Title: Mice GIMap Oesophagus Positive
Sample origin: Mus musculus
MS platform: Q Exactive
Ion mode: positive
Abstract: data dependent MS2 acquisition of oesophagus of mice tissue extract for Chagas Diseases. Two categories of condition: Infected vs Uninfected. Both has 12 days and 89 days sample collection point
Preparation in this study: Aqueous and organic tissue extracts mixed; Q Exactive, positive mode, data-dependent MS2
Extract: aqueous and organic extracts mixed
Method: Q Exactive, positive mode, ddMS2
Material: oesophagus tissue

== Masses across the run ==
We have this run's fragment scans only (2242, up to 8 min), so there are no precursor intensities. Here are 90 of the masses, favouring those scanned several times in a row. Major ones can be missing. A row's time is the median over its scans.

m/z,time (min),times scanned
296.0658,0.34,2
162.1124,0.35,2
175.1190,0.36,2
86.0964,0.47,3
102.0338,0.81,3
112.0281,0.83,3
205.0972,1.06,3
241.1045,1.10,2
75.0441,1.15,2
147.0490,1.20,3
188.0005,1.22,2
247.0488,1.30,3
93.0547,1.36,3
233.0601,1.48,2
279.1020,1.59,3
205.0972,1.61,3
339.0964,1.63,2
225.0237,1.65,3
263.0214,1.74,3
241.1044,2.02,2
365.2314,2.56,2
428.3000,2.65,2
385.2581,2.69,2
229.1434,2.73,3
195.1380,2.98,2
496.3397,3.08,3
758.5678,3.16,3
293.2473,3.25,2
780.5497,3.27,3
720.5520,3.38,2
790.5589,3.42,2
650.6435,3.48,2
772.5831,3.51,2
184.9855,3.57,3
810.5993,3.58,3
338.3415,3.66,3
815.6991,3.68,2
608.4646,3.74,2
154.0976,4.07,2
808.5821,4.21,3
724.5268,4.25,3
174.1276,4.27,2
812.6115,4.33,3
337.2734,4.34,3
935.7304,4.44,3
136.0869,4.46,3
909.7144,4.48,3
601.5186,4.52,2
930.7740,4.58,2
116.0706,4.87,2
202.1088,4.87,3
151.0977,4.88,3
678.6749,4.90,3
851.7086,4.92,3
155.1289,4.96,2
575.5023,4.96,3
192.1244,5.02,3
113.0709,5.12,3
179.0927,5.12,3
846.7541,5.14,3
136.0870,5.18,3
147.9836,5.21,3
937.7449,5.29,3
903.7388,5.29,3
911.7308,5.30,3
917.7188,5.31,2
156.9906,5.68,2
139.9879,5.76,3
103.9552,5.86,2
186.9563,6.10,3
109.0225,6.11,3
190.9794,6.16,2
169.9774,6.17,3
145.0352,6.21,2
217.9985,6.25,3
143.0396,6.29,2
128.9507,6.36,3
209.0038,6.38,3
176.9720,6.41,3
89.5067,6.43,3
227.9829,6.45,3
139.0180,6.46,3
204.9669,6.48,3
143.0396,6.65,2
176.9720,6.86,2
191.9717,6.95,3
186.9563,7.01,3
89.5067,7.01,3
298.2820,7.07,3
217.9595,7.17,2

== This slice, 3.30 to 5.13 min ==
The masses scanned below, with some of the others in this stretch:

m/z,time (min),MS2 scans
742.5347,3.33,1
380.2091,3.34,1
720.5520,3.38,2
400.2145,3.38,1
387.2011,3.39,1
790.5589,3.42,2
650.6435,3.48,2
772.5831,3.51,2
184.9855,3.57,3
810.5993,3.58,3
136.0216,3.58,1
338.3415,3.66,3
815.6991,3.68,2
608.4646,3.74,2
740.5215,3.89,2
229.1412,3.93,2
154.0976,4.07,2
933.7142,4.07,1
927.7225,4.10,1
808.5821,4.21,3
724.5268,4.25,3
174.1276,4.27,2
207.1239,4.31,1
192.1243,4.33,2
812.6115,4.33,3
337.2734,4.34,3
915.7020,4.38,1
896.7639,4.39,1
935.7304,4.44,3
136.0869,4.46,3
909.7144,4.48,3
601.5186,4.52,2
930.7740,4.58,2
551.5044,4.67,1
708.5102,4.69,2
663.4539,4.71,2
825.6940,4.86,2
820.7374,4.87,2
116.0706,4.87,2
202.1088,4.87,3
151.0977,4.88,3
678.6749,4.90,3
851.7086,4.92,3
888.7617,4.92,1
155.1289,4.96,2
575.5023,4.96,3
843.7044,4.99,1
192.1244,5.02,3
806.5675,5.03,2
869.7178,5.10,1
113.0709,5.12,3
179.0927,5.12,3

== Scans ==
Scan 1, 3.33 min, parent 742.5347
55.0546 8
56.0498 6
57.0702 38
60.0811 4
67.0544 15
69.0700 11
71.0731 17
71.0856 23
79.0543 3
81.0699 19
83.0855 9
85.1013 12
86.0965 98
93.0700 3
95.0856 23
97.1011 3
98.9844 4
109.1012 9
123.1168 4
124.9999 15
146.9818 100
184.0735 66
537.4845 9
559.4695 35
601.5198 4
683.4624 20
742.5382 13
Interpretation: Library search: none. Ranked ion formulas (unconfirmed): C39H78NNaO8P+, score 0.36. Losses from the precursor: C3H9N to 683.4624. Small ions: 109.1012 C8H13+, 95.0856 C7H11+, 86.0965 C5H12N+, 85.1013 C6H13+, 83.0855 C6H11+, 81.0699 C6H9+, 71.0856 C5H11+, 69.0700 C5H9+, 67.0544 C5H7+, 57.0702 C4H9+, 56.0498 C3H6N+, 55.0546 C4H7+.

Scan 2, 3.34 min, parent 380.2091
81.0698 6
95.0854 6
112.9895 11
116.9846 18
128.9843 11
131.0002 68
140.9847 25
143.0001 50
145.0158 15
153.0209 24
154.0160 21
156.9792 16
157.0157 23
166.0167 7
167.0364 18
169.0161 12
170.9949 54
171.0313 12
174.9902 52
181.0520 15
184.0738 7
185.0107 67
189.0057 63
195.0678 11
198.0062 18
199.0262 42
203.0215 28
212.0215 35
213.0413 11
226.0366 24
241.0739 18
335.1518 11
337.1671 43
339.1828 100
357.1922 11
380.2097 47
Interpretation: Likely metal adduct ion.

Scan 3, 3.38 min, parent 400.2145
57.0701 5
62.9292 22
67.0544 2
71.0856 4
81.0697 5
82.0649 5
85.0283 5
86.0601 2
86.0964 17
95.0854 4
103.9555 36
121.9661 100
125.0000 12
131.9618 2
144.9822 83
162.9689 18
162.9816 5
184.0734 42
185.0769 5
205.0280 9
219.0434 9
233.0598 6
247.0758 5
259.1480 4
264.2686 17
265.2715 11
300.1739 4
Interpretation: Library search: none. Formula: undetermined. Small ions: 86.0964 C5H12N+, 85.0283 C4H5O2+, 82.0649 C5H8N+, 81.0697 C6H9+.

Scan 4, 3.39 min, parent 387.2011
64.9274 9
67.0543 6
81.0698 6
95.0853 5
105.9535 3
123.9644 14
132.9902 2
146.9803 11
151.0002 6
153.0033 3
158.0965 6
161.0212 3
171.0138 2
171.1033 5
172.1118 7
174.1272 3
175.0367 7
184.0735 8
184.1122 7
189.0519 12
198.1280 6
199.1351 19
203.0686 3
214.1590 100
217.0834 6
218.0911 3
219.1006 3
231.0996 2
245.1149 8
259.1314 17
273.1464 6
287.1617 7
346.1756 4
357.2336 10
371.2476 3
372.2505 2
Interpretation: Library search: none. Formula: undetermined. Small ions: 172.1118 C12H14N+, 158.0965 C11H12N+, 95.0853 C7H11+, 81.0698 C6H9+, 67.0543 C5H7+.

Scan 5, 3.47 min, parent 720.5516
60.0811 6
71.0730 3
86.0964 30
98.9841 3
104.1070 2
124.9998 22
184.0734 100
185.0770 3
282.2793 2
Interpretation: Level 3: PC 31:0 | C39H78NO8P | [M+H]+. Only the total of carbons and double bonds is known.
Peak formulas, by exact mass: 184.0734 C5H15NO4P+; 124.9998 C2H6O4P+; 86.0964 C5H12N+; 60.0811 C3H10N+

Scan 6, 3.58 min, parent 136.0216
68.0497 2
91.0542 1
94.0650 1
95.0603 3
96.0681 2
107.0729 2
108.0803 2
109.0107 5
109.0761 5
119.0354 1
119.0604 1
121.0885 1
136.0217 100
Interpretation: Ion formula probably C7H6NS+. This spectrum alone may not be enough to confirm it.

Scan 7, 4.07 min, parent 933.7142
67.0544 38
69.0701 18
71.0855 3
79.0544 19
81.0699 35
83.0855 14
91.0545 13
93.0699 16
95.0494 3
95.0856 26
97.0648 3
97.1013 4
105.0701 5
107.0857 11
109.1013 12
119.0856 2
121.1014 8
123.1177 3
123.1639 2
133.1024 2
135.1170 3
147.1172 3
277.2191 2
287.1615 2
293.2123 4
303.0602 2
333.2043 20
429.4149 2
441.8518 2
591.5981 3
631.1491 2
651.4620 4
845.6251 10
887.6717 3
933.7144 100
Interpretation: Ion formula probably C57H98NaO8+.
Peak formulas, by exact mass: 933.7144 C57H98NaO8+ (precursor); 887.6717 C55H92NaO7+ loss of C2H6O; 845.6251 C52H86NaO7+ loss of C5H12O; 651.4620 C41H63O6+; 333.2043 C18H30NaO4+; 287.1615 C16H24NaO3+; 147.1172 C11H15+; 135.1170 C10H15+; 123.1177 C9H15+; 121.1014 C9H13+; 119.0856 C9H11+; 109.1013 C8H13+; 107.0857 C8H11+; 105.0701 C8H9+; 97.1013 C7H13+; 97.0648 C6H9O+; 95.0856 C7H11+; 95.0494 C6H7O+; 93.0699 C7H9+; 91.0545 C7H7+; 83.0855 C6H11+; 81.0699 C6H9+; 79.0544 C6H7+; 71.0855 C5H11+; 69.0701 C5H9+; 67.0544 C5H7+

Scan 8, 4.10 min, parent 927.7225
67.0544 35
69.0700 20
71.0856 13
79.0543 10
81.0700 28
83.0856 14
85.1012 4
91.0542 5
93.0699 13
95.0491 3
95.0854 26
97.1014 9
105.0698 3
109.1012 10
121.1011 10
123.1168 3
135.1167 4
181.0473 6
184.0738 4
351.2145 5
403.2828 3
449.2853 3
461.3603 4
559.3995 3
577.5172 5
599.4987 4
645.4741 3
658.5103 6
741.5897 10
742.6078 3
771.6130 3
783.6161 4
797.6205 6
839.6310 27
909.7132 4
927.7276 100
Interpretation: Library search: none. Formula: undetermined. Losses from the precursor: H2O to 909.7132. Small ions: 135.1167 C10H15+, 123.1168 C9H15+, 121.1011 C9H13+, 109.1012 C8H13+, 105.0698 C8H9+, 97.1014 C7H13+, 95.0854 C7H11+, 95.0491 C6H7O+, 93.0699 C7H9+, 91.0542 C7H7+, 85.1012 C6H13+, 83.0856 C6H11+, 81.0700 C6H9+, 79.0543 C6H7+, 71.0856 C5H11+, 69.0700 C5H9+, 67.0544 C5H7+.

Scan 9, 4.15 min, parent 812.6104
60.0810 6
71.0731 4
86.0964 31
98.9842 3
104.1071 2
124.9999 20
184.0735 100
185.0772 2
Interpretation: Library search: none. Formula: undetermined. Small ions: 86.0964 C5H12N+, 60.0810 C3H10N+.

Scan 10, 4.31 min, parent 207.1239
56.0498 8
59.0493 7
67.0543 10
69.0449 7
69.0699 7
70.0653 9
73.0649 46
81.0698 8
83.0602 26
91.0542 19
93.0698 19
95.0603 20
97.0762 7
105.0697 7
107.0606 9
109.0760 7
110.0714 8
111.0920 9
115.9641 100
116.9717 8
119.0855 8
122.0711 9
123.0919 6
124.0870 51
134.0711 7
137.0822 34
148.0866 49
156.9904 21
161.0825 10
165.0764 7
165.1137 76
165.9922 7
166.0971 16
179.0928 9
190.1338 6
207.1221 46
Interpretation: Ion formula probably C10H15N4O+.
Peak formulas, by exact mass: 207.1221 C10H15N4O+ (precursor); 179.0928 C8H11N4O+ loss of C2H4; 166.0971 C8H12N3O+ loss of C2H3N; 165.1137 C8H13N4+ loss of C2H2O; 165.0764 C7H9N4O+ loss of C3H6; 161.0825 C8H9N4+ loss of C2H6O; 148.0866 C8H10N3+ loss of C2H5NO; 137.0822 C6H9N4+ loss of C4H6O; 134.0711 C7H8N3+ loss of C3H7NO; 124.0870 C6H10N3+ loss of C4H5NO; 123.0919 C7H11N2+ loss of C3H4N2O; 122.0711 C6H8N3+ loss of C4H7NO; 111.0920 C6H11N2+ loss of C4H4N2O; 110.0714 C5H8N3+ loss of C5H7NO; 109.0760 C6H9N2+ loss of C4H6N2O; 107.0606 C6H7N2+ loss of C4H8N2O; 105.0697 C8H9+ loss of C2H6N4O; 97.0762 C5H9N2+ loss of C5H6N2O; 95.0603 C5H7N2+ loss of C5H8N2O; 93.0698 C7H9+ loss of C3H6N4O; 91.0542 C7H7+ loss of C3H8N4O; 83.0602 C4H7N2+ loss of C6H8N2O; 81.0698 C6H9+ loss of C4H6N4O; 73.0649 C4H9O+ loss of C6H6N4; 70.0653 C4H8N+ loss of C6H7N3O; 69.0699 C5H9+ loss of C5H6N4O; 69.0449 C3H5N2+ loss of C7H10N2O; 67.0543 C5H7+ loss of C5H8N4O; 59.0493 C3H7O+ loss of C7H8N4; 56.0498 C3H6N+ loss of C7H9N3O

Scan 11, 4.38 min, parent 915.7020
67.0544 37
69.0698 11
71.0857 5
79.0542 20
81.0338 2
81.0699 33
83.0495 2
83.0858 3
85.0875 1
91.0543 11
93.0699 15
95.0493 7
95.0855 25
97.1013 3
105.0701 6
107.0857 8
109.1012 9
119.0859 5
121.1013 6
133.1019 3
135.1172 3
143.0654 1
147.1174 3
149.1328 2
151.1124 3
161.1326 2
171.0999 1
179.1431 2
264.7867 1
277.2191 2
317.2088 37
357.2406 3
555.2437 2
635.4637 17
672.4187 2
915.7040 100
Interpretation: C57H96NaO7+; most likely C57H96O7 as [M+Na]+. No structure assigned.
Peak formulas, by exact mass: 915.7040 C57H96NaO7+ (precursor); 635.4637 C39H64NaO5+; 357.2406 C21H34NaO3+; 317.2088 C18H30NaO3+; 179.1431 C12H19O+; 161.1326 C12H17+; 151.1124 C10H15O+; 149.1328 C11H17+; 147.1174 C11H15+; 135.1172 C10H15+; 133.1019 C10H13+; 121.1013 C9H13+; 119.0859 C9H11+; 109.1012 C8H13+; 107.0857 C8H11+; 105.0701 C8H9+; 97.1013 C7H13+; 95.0855 C7H11+; 95.0493 C6H7O+; 93.0699 C7H9+; 91.0543 C7H7+; 83.0858 C6H11+; 83.0495 C5H7O+; 81.0699 C6H9+; 81.0338 C5H5O+; 79.0542 C6H7+; 71.0857 C5H11+; 69.0698 C5H9+; 67.0544 C5H7+

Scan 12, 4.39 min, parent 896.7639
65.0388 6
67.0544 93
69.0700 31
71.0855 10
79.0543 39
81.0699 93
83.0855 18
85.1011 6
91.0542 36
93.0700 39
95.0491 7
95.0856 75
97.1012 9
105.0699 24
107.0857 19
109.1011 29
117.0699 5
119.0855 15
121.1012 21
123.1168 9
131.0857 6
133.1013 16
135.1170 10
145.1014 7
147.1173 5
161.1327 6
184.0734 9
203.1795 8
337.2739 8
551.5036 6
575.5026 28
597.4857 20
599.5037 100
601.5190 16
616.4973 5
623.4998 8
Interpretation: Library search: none. Formula: undetermined. Small ions: 161.1327 C12H17+, 147.1173 C11H15+, 145.1014 C11H13+, 135.1170 C10H15+, 133.1013 C10H13+, 131.0857 C10H11+, 123.1168 C9H15+, 121.1012 C9H13+, 119.0855 C9H11+, 117.0699 C9H9+, 109.1011 C8H13+, 107.0857 C8H11+, 105.0699 C8H9+, 97.1012 C7H13+, 95.0856 C7H11+, 95.0491 C6H7O+, 93.0700 C7H9+, 91.0542 C7H7+, 85.1011 C6H13+, 83.0855 C6H11+, 81.0699 C6H9+, 79.0543 C6H7+, 71.0855 C5H11+, 69.0700 C5H9+, 67.0544 C5H7+, 65.0388 C5H5+. Commonly read as 91.0542 (benzyl or tropylium), though other structures fit.

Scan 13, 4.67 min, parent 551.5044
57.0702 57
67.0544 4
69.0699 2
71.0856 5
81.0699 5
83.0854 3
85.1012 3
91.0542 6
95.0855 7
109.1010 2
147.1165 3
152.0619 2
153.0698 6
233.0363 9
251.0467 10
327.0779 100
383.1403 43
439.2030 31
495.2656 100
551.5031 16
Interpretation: Ion formula probably C35H67O4+. This scan alone may not settle the call. Much of the strong signal is not assigned to this ion.

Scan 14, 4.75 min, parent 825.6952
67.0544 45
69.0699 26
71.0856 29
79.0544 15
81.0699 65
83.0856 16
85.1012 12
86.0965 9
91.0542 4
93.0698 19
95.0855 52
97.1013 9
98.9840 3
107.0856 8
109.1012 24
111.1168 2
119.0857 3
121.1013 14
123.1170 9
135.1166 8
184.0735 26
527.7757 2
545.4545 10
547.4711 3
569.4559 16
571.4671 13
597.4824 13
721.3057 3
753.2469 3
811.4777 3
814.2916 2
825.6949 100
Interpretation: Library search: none. Formula: undetermined. Small ions: 135.1166 C10H15+, 123.1170 C9H15+, 121.1013 C9H13+, 119.0857 C9H11+, 109.1012 C8H13+, 107.0856 C8H11+, 97.1013 C7H13+, 95.0855 C7H11+, 93.0698 C7H9+, 91.0542 C7H7+, 86.0965 C5H12N+, 85.1012 C6H13+, 83.0856 C6H11+, 81.0699 C6H9+, 79.0544 C6H7+, 71.0856 C5H11+, 69.0699 C5H9+, 67.0544 C5H7+.

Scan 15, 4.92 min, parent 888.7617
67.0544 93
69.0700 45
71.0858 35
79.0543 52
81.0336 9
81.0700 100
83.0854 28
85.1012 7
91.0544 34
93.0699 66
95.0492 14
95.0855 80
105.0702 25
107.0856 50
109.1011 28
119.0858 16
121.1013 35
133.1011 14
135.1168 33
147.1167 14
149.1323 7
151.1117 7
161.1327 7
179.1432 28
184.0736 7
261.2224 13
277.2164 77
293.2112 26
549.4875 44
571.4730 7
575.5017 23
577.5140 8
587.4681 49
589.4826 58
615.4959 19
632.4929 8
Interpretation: Ion formula probably C55H102NO7+.
Peak formulas, by exact mass: 589.4826 C37H65O5+; 587.4681 C37H63O5+; 575.5017 C37H67O4+; 571.4730 C37H63O4+; 549.4875 C35H65O4+; 293.2112 C18H29O3+; 277.2164 C18H29O2+; 179.1432 C12H19O+; 161.1327 C12H17+; 151.1117 C10H15O+; 149.1323 C11H17+; 147.1167 C11H15+; 135.1168 C10H15+; 133.1011 C10H13+; 121.1013 C9H13+; 119.0858 C9H11+; 109.1011 C8H13+; 107.0856 C8H11+; 105.0702 C8H9+; 95.0855 C7H11+; 95.0492 C6H7O+; 93.0699 C7H9+; 91.0544 C7H7+; 85.1012 C6H13+; 83.0854 C6H11+; 81.0700 C6H9+; 81.0336 C5H5O+; 79.0543 C6H7+; 71.0858 C5H11+; 69.0700 C5H9+; 67.0544 C5H7+

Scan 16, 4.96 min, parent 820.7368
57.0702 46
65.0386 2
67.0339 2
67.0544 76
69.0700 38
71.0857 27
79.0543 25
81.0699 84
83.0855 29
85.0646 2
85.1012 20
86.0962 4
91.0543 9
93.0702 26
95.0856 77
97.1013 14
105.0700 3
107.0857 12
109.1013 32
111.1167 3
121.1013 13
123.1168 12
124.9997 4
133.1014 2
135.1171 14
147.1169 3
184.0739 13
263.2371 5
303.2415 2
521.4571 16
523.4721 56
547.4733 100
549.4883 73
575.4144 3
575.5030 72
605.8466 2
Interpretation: Level 3: TG 48:2 | C51H94O6 | [M+NH4]+.
Peak formulas, by exact mass: 575.5030 C37H67O4+; 549.4883 C35H65O4+; 547.4733 C35H63O4+; 523.4721 C33H63O4+; 521.4571 C33H61O4+; 263.2371 C18H31O+; 135.1171 C10H15+; 123.1168 C9H15+; 121.1013 C9H13+; 109.1013 C8H13+; 107.0857 C8H11+; 97.1013 C7H13+; 95.0856 C7H11+; 93.0702 C7H9+; 91.0543 C7H7+; 85.1012 C6H13+; 83.0855 C6H11+; 81.0699 C6H9+; 79.0543 C6H7+; 71.0857 C5H11+; 69.0700 C5H9+; 67.0544 C5H7+; 57.0702 C4H9+

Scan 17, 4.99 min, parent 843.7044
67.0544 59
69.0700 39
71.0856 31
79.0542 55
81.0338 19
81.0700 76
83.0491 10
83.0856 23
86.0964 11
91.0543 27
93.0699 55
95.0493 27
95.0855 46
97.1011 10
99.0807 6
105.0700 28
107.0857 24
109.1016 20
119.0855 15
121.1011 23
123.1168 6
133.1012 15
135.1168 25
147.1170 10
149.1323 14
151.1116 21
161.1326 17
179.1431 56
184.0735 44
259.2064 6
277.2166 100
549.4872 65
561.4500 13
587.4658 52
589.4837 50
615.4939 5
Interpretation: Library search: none. Formula: undetermined. Small ions: 161.1326 C12H17+, 151.1116 C10H15O+, 149.1323 C11H17+, 147.1170 C11H15+, 135.1168 C10H15+, 133.1012 C10H13+, 123.1168 C9H15+, 121.1011 C9H13+, 119.0855 C9H11+, 109.1016 C8H13+, 107.0857 C8H11+, 105.0700 C8H9+, 99.0807 C6H11O+, 97.1011 C7H13+, 95.0855 C7H11+, 95.0493 C6H7O+, 93.0699 C7H9+, 91.0543 C7H7+, 86.0964 C5H12N+, 83.0856 C6H11+, 83.0491 C5H7O+, 81.0700 C6H9+, 81.0338 C5H5O+, 79.0542 C6H7+, 71.0856 C5H11+, 69.0700 C5H9+, 67.0544 C5H7+. Commonly read as 91.0543 (benzyl or tropylium), though other structures fit.

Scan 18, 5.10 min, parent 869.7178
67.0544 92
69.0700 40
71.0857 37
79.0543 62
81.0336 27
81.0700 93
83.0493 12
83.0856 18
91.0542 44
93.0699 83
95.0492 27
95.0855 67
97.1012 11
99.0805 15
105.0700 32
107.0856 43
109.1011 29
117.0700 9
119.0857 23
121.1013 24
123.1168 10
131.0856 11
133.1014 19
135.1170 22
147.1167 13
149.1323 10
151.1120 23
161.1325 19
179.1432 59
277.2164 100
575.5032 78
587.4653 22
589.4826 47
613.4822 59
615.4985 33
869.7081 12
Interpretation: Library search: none. Formula: undetermined. Small ions: 161.1325 C12H17+, 151.1120 C10H15O+, 149.1323 C11H17+, 147.1167 C11H15+, 135.1170 C10H15+, 133.1014 C10H13+, 131.0856 C10H11+, 123.1168 C9H15+, 121.1013 C9H13+, 119.0857 C9H11+, 117.0700 C9H9+, 109.1011 C8H13+, 107.0856 C8H11+, 105.0700 C8H9+, 99.0805 C6H11O+, 97.1012 C7H13+, 95.0855 C7H11+, 95.0492 C6H7O+, 93.0699 C7H9+, 91.0542 C7H7+, 83.0856 C6H11+, 83.0493 C5H7O+, 81.0700 C6H9+, 81.0336 C5H5O+, 79.0543 C6H7+, 71.0857 C5H11+, 69.0700 C5H9+, 67.0544 C5H7+. Commonly read as 91.0542 (benzyl or tropylium), though other structures fit.

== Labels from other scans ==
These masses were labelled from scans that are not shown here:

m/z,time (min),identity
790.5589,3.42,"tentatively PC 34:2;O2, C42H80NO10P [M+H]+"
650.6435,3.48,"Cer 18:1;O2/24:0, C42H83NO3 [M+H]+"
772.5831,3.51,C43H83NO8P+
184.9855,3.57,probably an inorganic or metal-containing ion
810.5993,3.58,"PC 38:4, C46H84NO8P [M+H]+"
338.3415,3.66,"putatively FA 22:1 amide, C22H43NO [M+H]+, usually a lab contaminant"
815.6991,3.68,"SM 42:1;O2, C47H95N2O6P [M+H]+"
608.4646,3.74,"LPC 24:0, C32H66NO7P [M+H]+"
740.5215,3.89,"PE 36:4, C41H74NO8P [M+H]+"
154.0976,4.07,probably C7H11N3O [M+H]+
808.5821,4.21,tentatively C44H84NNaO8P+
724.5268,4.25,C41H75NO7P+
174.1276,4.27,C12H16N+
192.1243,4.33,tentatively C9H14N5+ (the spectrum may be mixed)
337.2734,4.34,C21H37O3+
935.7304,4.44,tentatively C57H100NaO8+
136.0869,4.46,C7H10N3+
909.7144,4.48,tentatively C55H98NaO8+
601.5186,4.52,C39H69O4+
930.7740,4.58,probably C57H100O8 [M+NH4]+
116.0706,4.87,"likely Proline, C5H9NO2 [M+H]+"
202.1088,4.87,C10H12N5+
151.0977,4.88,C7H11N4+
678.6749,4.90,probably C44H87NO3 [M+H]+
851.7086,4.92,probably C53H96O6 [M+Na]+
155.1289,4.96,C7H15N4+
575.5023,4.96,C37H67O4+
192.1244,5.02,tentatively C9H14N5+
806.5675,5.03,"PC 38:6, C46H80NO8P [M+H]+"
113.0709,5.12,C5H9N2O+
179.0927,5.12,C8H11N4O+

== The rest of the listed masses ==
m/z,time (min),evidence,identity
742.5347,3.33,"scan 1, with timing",probably [M+Na]+ of the molecule that gives 720.5520 (PC 31:0)
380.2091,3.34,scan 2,probably a metal adduct ion
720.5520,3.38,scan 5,"PC 31:0, C39H78NO8P [M+H]+"
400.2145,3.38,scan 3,unassigned
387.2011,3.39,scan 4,unassigned
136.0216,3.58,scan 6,tentatively C7H6NS+
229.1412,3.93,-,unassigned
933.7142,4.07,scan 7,tentatively C57H98NaO8+
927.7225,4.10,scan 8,unassigned
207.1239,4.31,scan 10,tentatively C10H15N4O+
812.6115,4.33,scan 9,unassigned
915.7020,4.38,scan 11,probably C57H96O7 [M+Na]+
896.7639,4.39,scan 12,unassigned
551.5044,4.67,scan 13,tentatively C35H67O4+ (the spectrum may be mixed)
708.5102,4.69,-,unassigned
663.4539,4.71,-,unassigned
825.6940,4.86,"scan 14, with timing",probably [M+Na]+ of the molecule that gives 820.7374 (TG 48:2)
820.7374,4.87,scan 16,"TG 48:2, C51H94O6 [M+NH4]+"
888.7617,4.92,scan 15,tentatively C55H102NO7+
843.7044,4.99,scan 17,unassigned
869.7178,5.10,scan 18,unassigned

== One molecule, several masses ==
- At 3.38 min, 2 masses probably come from one molecule, PC 31:0 (C39H78NO8P): 720.5520 [M+H]+ and 742.5347 [M+Na]+.
- At 4.87 min, 2 masses probably come from one molecule, TG 48:2 (C51H94O6): 820.7374 [M+NH4]+ and 825.6940 [M+Na]+.